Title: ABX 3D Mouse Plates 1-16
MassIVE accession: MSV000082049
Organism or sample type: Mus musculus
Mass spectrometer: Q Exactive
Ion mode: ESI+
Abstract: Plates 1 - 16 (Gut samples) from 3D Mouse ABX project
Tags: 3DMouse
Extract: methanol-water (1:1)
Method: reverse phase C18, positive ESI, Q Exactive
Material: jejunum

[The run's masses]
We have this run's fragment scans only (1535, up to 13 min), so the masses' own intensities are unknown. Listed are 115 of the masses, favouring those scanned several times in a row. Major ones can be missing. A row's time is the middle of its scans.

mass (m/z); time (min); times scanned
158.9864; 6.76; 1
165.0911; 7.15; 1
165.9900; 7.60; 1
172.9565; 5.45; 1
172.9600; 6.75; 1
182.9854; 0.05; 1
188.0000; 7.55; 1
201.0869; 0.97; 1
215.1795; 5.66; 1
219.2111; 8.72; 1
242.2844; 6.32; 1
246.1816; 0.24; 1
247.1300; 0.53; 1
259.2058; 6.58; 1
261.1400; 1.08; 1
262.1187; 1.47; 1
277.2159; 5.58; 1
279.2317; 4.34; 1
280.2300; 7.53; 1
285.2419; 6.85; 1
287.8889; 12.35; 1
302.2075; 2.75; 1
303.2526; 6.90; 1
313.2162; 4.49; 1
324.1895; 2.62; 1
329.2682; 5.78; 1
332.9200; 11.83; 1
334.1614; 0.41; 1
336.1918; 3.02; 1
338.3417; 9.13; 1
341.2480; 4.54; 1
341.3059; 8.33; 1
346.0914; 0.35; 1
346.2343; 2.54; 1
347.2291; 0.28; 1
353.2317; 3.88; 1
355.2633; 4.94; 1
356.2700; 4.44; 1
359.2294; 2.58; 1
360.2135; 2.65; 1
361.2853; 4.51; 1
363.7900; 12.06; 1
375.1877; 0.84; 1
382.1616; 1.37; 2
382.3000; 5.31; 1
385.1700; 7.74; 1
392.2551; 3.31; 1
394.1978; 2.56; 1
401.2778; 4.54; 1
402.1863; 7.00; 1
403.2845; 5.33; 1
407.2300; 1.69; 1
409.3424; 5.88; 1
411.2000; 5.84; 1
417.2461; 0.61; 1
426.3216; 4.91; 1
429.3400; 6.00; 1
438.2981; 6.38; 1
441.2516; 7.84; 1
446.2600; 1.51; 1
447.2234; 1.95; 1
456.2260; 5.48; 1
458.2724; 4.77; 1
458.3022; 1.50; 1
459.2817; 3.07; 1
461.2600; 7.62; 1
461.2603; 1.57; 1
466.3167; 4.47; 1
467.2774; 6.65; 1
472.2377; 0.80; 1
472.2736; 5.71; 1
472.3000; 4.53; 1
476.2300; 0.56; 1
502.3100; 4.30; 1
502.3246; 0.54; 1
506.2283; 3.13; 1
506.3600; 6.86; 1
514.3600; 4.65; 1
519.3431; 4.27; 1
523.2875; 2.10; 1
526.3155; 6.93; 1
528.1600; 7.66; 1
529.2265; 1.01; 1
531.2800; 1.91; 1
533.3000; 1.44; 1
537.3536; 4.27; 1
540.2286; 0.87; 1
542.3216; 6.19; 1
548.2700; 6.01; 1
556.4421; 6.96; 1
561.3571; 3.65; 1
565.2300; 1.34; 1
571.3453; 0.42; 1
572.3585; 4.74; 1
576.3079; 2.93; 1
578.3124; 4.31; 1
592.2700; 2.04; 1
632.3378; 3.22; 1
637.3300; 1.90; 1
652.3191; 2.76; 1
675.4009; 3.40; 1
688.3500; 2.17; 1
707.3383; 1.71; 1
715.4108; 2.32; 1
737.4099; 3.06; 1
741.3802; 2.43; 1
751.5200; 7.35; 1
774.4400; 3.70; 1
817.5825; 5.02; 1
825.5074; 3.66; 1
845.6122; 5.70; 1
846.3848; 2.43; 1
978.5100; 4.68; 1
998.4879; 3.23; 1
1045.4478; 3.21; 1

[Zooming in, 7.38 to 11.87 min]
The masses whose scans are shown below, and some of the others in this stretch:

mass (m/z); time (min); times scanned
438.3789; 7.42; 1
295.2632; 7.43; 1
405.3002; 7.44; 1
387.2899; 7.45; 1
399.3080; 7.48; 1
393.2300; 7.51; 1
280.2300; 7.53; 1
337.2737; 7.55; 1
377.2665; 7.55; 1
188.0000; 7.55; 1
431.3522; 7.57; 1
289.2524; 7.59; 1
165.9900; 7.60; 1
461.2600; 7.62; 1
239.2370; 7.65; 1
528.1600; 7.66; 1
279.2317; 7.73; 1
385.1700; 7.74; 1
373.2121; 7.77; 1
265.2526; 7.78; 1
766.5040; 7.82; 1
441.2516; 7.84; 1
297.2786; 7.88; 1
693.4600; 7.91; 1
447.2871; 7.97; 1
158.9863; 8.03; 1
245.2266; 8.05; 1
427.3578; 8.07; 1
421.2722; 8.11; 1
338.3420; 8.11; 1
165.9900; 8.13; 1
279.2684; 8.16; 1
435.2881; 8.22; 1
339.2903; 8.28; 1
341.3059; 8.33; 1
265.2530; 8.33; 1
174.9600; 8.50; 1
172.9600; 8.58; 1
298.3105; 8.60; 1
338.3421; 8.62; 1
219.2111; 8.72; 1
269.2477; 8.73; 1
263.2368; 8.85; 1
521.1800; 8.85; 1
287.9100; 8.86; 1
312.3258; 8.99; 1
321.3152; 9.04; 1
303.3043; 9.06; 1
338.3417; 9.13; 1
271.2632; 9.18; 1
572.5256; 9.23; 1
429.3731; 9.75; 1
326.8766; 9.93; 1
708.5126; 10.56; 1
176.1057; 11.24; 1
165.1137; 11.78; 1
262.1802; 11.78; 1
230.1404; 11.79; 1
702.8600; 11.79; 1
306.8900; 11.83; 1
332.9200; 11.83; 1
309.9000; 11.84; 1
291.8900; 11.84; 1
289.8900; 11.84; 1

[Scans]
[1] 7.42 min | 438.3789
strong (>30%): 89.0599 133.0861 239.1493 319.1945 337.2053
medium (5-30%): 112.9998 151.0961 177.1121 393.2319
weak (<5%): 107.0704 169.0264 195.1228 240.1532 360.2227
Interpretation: C23H52NO6+; most likely C23H48O6 as [M+NH4]+. No structure assigned. (p = 0.97). Likely class: Organooxygen compounds.
Structure candidates for C23H48O6 [M+NH4]+, most likely first:
0.14 2-[2-[2-[2-(2-tridecoxyethoxy)ethoxy]ethoxy]ethoxy]ethanol, CCCCCCCCCCCCCOCCOCCOCCOCCOCCO
0.09 CCCCCCCCCCCC(C)OCCOCCOCCOCCOCCO (in silico)
0.03 CCCCCCCC(CCCCC)OCCOCCOCCOCCOCCO
0.74 not listed
Annotated peaks:
151.0961 C6H15O4+
195.1228 C8H19O5+
239.1493 C10H23O6+

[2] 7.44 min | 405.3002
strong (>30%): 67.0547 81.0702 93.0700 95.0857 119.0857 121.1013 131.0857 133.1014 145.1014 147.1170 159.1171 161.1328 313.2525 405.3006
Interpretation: The ion is C25H41O4+. (p = 1.00). Likely class: Glycerolipids.
Annotated peaks:
67.0547 C5H7+
81.0702 C6H9+
93.0700 C7H9+
95.0857 C7H11+
119.0857 C9H11+
121.1013 C9H13+
131.0857 C10H11+
133.1014 C10H13+
145.1014 C11H13+
147.1170 C11H15+
159.1171 C12H15+
161.1328 C12H17+
313.2525 C22H33O+ loss of C3H8O3
405.3006 C25H41O4+ (precursor)

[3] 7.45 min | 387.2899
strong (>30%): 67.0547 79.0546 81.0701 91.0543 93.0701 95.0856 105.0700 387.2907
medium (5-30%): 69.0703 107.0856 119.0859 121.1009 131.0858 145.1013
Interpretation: The ion is C25H39O3+. (p = 1.00).
Annotated peaks:
67.0547 C5H7+
69.0703 C5H9+
79.0546 C6H7+
81.0701 C6H9+
91.0543 C7H7+
93.0701 C7H9+
95.0856 C7H11+
105.0700 C8H9+
107.0856 C8H11+
119.0859 C9H11+
121.1009 C9H13+
131.0858 C10H11+
145.1013 C11H13+
387.2907 C25H39O3+ (precursor)

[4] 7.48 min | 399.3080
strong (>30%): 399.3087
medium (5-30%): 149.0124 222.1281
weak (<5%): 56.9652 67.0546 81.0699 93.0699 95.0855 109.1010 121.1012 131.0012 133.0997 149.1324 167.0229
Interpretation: The ion is C21H44NaO5+. This ion alone may not settle the call.

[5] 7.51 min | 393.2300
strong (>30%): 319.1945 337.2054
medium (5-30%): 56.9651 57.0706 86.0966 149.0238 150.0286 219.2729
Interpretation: Small ions: 86.0966 C5H12N+. Candidate ion formulas, none certain: C22H34ClN2O2+, score 0.16. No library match.

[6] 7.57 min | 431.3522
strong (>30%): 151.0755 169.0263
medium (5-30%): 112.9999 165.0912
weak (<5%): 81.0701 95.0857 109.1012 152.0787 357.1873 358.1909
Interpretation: C28H47O3+; most likely C28H46O3 as [M+H]+. No structure assigned. (p = 0.79). Likely class: Prenol lipids.
Structure candidates for C28H46O3 [M+H]+, most likely first:
0.08 Cc1c(O)cc2c(c1C)OC(C)(CCCC(C)CCCC(C)CCCC(C)C=O)CC2 (in silico)
0.04 Cc1c(O)cc2c(c1C)OC(C)(CCCC(C)CCCC(C)CCCC(C)C)CC2=O
0.03 Cc1c(O)cc2c(c1C)OC(C)(CCCC(C)CCCC(C)CCC1OC1(C)C)CC2 (in silico)
0.85 not listed
Annotated peaks:
81.0701 C6H9+
95.0857 C7H11+
109.1012 C8H13+
151.0755 C9H11O2+
165.0912 C10H13O2+

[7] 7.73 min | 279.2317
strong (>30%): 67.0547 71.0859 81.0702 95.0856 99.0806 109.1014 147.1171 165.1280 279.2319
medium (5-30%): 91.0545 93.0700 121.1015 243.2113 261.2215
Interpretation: The ion is C18H31O2+. (p = 1.00). Likely class: Fatty Acyls.
Annotated peaks:
67.0547 C5H7+
71.0859 C5H11+
81.0702 C6H9+
91.0545 C7H7+
93.0700 C7H9+
95.0856 C7H11+
99.0806 C6H11O+
109.1014 C8H13+
121.1015 C9H13+
147.1171 C11H15+
165.1280 C11H17O+
243.2113 C18H27+ loss of 2 H2O
261.2215 C18H29O+ loss of H2O
279.2319 C18H31O2+ (precursor)

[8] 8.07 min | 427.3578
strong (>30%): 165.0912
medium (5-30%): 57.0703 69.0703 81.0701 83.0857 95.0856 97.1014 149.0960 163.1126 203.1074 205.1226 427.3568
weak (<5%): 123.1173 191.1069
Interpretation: The ion is C29H47O2+. (p = 0.99). Likely class: Prenol lipids.
Annotated peaks:
57.0703 C4H9+
69.0703 C5H9+
81.0701 C6H9+
83.0857 C6H11+
95.0856 C7H11+
97.1014 C7H13+
123.1173 C9H15+
149.0960 C10H13O+
163.1126 C11H15O+
165.0912 C10H13O2+
191.1069 C12H15O2+
203.1074 C13H15O2+
205.1226 C13H17O2+
427.3568 C29H47O2+ (precursor)

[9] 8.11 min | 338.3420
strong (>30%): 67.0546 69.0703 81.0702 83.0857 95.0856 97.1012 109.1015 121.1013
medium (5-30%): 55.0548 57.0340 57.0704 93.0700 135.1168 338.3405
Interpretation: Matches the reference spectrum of FA 22:1 amide: C22H43NO, ion [M+H]+. Compound class: fatty acid amide.
Annotated peaks:
55.0548 C4H7+
57.0340 C3H5O+
57.0704 C4H9+
67.0546 C5H7+
69.0703 C5H9+
81.0702 C6H9+
83.0857 C6H11+
93.0700 C7H9+
95.0856 C7H11+
97.1012 C7H13+
109.1015 C8H13+
121.1013 C9H13+
135.1168 C10H15+
338.3405 C22H44NO+ (precursor)

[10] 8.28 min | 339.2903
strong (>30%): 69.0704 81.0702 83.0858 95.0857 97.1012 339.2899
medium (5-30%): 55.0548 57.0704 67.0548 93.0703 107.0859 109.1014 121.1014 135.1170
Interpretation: C21H39O3+; most likely C21H40O4 as [M+H-H2O]+. No structure assigned. (p = 0.98). Likely class: Glycerolipids.
Annotated peaks:
55.0548 C4H7+
57.0704 C4H9+
67.0548 C5H7+
69.0704 C5H9+
81.0702 C6H9+
83.0858 C6H11+
93.0703 C7H9+
95.0857 C7H11+
97.1012 C7H13+
107.0859 C8H11+
109.1014 C8H13+
121.1014 C9H13+
135.1170 C10H15+
339.2899 C21H39O3+ (precursor)

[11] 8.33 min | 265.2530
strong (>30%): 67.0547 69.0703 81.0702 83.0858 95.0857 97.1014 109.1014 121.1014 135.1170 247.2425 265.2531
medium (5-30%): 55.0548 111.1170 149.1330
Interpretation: The ion is C18H33O+. (p = 1.00). Likely class: Fatty Acyls.
Annotated peaks:
55.0548 C4H7+
67.0547 C5H7+
69.0703 C5H9+
81.0702 C6H9+
83.0858 C6H11+
95.0857 C7H11+
97.1014 C7H13+
109.1014 C8H13+
111.1170 C8H15+
121.1014 C9H13+
135.1170 C10H15+
149.1330 C11H17+
247.2425 C18H31+ loss of H2O
265.2531 C18H33O+ (precursor)

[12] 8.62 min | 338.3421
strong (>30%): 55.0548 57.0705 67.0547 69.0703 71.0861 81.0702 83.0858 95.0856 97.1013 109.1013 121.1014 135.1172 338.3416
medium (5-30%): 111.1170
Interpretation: [M+H]+ of FA 22:1 amide, C22H43NO; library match, given at the level the spectrum supports. Compound class: fatty acid amide.
Annotated peaks:
55.0548 C4H7+
57.0705 C4H9+
67.0547 C5H7+
69.0703 C5H9+
71.0861 C5H11+
81.0702 C6H9+
83.0858 C6H11+
95.0856 C7H11+
97.1013 C7H13+
109.1013 C8H13+
111.1170 C8H15+
121.1014 C9H13+
135.1172 C10H15+
338.3416 C22H44NO+ (precursor)

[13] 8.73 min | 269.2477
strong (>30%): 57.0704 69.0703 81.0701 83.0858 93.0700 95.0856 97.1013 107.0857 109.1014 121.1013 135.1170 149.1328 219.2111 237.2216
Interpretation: The ion is C17H33O2+. (p = 1.00). Likely class: Fatty Acyls.
Structure candidates for C17H34O3 [M+H-H2O]+, most likely first:
0.07 methyl 7-hydroxyhexadecanoate, CCCCCCCCCC(O)CCCCCC(=O)OC
0.07 methyl 10-hydroxyhexadecanoate, CCCCCCC(O)CCCCCCCCC(=O)OC
0.06 methyl 8-hydroxyhexadecanoate, CCCCCCCCC(O)CCCCCCC(=O)OC
0.05 methyl 6-hydroxyhexadecanoate, CCCCCCCCCCC(O)CCCCC(=O)OC
0.03 methyl 9-hydroxyhexadecanoate, CCCCCCCC(O)CCCCCCCC(=O)OC
0.72 not listed
Annotated peaks:
57.0704 C4H9+
69.0703 C5H9+
81.0701 C6H9+
83.0858 C6H11+
93.0700 C7H9+
95.0856 C7H11+
97.1013 C7H13+
107.0857 C8H11+
109.1014 C8H13+
121.1013 C9H13+
135.1170 C10H15+
219.2111 C16H27+
237.2216 C16H29O+ loss of CH4O

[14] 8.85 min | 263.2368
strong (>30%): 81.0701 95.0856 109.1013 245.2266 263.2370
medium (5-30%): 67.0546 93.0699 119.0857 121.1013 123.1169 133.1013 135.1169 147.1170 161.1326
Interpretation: The ion is C18H31O+. (p = 1.00). Likely class: Fatty Acyls.
Annotated peaks:
67.0546 C5H7+
81.0701 C6H9+
93.0699 C7H9+
95.0856 C7H11+
109.1013 C8H13+
119.0857 C9H11+
121.1013 C9H13+
123.1169 C9H15+
133.1013 C10H13+
135.1169 C10H15+
147.1170 C11H15+
161.1326 C12H17+
245.2266 C18H29+ loss of H2O
263.2370 C18H31O+ (precursor)

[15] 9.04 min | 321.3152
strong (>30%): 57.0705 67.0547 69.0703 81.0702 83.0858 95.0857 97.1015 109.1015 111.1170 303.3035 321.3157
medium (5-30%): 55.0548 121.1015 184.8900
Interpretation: The ion is C22H41O+. (p = 1.00). Likely class: Fatty Acyls.
Annotated peaks:
55.0548 C4H7+
57.0705 C4H9+
67.0547 C5H7+
69.0703 C5H9+
81.0702 C6H9+
83.0858 C6H11+
95.0857 C7H11+
97.1015 C7H13+
109.1015 C8H13+
111.1170 C8H15+
121.1015 C9H13+
321.3157 C22H41O+ (precursor)

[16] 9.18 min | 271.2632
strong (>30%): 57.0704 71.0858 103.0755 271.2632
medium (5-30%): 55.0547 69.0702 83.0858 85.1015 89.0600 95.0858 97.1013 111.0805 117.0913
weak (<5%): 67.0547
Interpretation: C17H35O2+; most likely C17H34O2 as [M+H]+. No structure assigned. (p = 0.97). Likely class: Fatty Acyls.
Structure candidates for C17H34O2 [M+H]+, most likely first:
0.37 Methyl hexadecanoate, CCCCCCCCCCCCCCCC(=O)OC
0.63 not listed
Annotated peaks:
55.0547 C4H7+
57.0704 C4H9+
67.0547 C5H7+
69.0702 C5H9+
71.0858 C5H11+
83.0858 C6H11+
85.1015 C6H13+
95.0858 C7H11+
97.1013 C7H13+
103.0755 C5H11O2+
111.0805 C7H11O+
117.0913 C6H13O2+
271.2632 C17H35O2+ (precursor)

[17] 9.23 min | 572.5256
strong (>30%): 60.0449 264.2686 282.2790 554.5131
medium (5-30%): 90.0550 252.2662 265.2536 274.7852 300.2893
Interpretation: C34H70NO5+; most likely C34H69NO5 as [M+H]+. No structure assigned. (p = 0.97). Likely class: Sphingolipids.
Annotated peaks:
60.0449 C2H6NO+
90.0550 C3H8NO2+
264.2686 C18H34N+
265.2536 C18H33O+
282.2790 C18H36NO+
300.2893 C18H38NO2+
554.5131 C34H68NO4+ loss of H2O

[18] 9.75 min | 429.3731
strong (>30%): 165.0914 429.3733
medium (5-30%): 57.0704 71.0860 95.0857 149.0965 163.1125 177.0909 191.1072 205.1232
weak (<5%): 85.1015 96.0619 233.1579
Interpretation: The ion is C29H49O2+. (p = 0.98). Likely class: Prenol lipids.
Annotated peaks:
57.0704 C4H9+
71.0860 C5H11+
95.0857 C7H11+
149.0965 C10H13O+
163.1125 C11H15O+
165.0914 C10H13O2+
177.0909 C11H13O2+
191.1072 C12H15O2+
205.1232 C13H17O2+
429.3733 C29H49O2+ (precursor)

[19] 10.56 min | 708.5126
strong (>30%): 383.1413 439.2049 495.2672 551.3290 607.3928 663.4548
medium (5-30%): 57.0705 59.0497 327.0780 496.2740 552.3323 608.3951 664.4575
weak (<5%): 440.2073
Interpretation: Precursor loses C2H7N to 663.4548. Small ions: 59.0497 C3H7O+, 57.0705 C4H9+. Formula: undetermined. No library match.

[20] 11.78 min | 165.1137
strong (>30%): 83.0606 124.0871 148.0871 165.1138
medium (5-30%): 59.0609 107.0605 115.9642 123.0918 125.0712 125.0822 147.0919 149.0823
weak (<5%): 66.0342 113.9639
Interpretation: The ion is C8H13N4+. (p = 1.00).
Annotated peaks:
59.0609 C2H7N2+
66.0342 C4H4N+ loss of C4H9N3
83.0606 C4H7N2+ loss of C4H6N2
107.0605 C6H7N2+ loss of C2H6N2
123.0918 C7H11N2+ loss of CH2N2
124.0871 C6H10N3+ loss of C2H3N
125.0822 C5H9N4+ loss of C3H4
148.0871 C8H10N3+ loss of NH3
149.0823 C7H9N4+ loss of CH4
165.1138 C8H13N4+ (precursor)

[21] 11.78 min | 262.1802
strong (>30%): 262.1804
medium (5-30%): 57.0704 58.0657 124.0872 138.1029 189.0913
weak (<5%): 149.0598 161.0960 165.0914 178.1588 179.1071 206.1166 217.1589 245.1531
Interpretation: The ion is C16H24NO2+. (p = 1.00).
Annotated peaks:
57.0704 C4H9+
58.0657 C3H8N+
149.0598 C9H9O2+
165.0914 C10H13O2+ loss of C6H11N
178.1588 C12H20N+ loss of C4H4O2
179.1071 C11H15O2+ loss of C5H9N
189.0913 C12H13O2+ loss of C4H11N
217.1589 C15H21O+ loss of CH3NO
245.1531 C16H21O2+ loss of NH3
262.1804 C16H24NO2+ (precursor)

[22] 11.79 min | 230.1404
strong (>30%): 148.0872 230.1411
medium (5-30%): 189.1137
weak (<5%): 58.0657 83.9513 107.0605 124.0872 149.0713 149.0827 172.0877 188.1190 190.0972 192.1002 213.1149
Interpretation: The ion is C12H16N5+. (p = 1.00). Likely class: Diazines.
Annotated peaks:
58.0657 C3H8N+
107.0605 C6H7N2+
148.0872 C8H10N3+ loss of C4H6N2
149.0827 C7H9N4+ loss of C5H7N
189.1137 C10H13N4+ loss of C2H3N
230.1411 C12H16N5+ (precursor)

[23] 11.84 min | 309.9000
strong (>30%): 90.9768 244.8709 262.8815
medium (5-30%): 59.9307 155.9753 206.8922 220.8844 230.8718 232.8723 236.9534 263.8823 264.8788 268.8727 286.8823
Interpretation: Likely inorganic or metal-containing ion. (p = 0.80)

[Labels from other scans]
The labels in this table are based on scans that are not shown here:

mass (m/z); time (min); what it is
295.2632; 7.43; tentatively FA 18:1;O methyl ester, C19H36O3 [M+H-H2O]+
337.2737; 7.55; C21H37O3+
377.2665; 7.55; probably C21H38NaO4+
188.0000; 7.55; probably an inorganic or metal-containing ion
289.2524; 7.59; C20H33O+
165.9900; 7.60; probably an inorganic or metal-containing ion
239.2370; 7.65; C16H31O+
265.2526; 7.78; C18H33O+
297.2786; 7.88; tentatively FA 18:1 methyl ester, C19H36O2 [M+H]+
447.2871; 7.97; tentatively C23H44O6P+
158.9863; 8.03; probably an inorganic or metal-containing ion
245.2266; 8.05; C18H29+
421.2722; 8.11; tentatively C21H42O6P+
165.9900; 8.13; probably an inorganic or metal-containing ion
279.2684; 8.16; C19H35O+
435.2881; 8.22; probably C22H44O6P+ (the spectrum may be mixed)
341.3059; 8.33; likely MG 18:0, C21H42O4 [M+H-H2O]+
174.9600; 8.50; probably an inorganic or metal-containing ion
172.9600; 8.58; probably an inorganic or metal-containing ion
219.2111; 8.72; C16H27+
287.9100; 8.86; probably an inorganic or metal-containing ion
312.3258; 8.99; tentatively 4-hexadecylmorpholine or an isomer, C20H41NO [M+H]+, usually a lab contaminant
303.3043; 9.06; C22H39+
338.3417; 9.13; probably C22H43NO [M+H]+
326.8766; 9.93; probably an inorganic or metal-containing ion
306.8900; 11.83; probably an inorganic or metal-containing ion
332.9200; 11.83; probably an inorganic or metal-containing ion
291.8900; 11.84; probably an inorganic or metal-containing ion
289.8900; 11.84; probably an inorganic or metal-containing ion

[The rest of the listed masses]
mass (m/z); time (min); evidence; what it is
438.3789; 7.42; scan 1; probably C23H48O6 [M+NH4]+
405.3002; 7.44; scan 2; C25H41O4+
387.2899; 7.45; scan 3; C25H39O3+
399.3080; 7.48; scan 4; probably C21H44NaO5+
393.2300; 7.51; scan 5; unlabelled
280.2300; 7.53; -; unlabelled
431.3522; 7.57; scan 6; probably C28H46O3 [M+H]+
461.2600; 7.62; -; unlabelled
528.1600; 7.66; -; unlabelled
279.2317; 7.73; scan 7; C18H31O2+
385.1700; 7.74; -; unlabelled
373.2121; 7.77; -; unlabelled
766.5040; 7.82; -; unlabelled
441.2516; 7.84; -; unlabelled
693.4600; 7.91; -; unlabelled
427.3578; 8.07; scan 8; C29H47O2+
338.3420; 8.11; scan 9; putatively FA 22:1 amide, C22H43NO [M+H]+, usually a lab contaminant
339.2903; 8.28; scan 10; probably C21H40O4 [M+H-H2O]+
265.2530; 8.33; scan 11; C18H33O+
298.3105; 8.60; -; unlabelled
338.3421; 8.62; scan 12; putatively FA 22:1 amide, C22H43NO [M+H]+, usually a lab contaminant
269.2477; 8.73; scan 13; C17H33O2+
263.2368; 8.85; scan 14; C18H31O+
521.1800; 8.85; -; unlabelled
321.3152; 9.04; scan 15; C22H41O+
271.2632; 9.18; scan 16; probably C17H34O2 [M+H]+
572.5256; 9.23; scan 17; probably C34H69NO5 [M+H]+
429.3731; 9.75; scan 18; C29H49O2+
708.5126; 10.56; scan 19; unlabelled
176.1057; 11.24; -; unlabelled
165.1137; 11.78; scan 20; C8H13N4+
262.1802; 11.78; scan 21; C16H24NO2+
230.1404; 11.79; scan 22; C12H16N5+
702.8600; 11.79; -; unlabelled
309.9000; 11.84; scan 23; probably an inorganic or metal-containing ion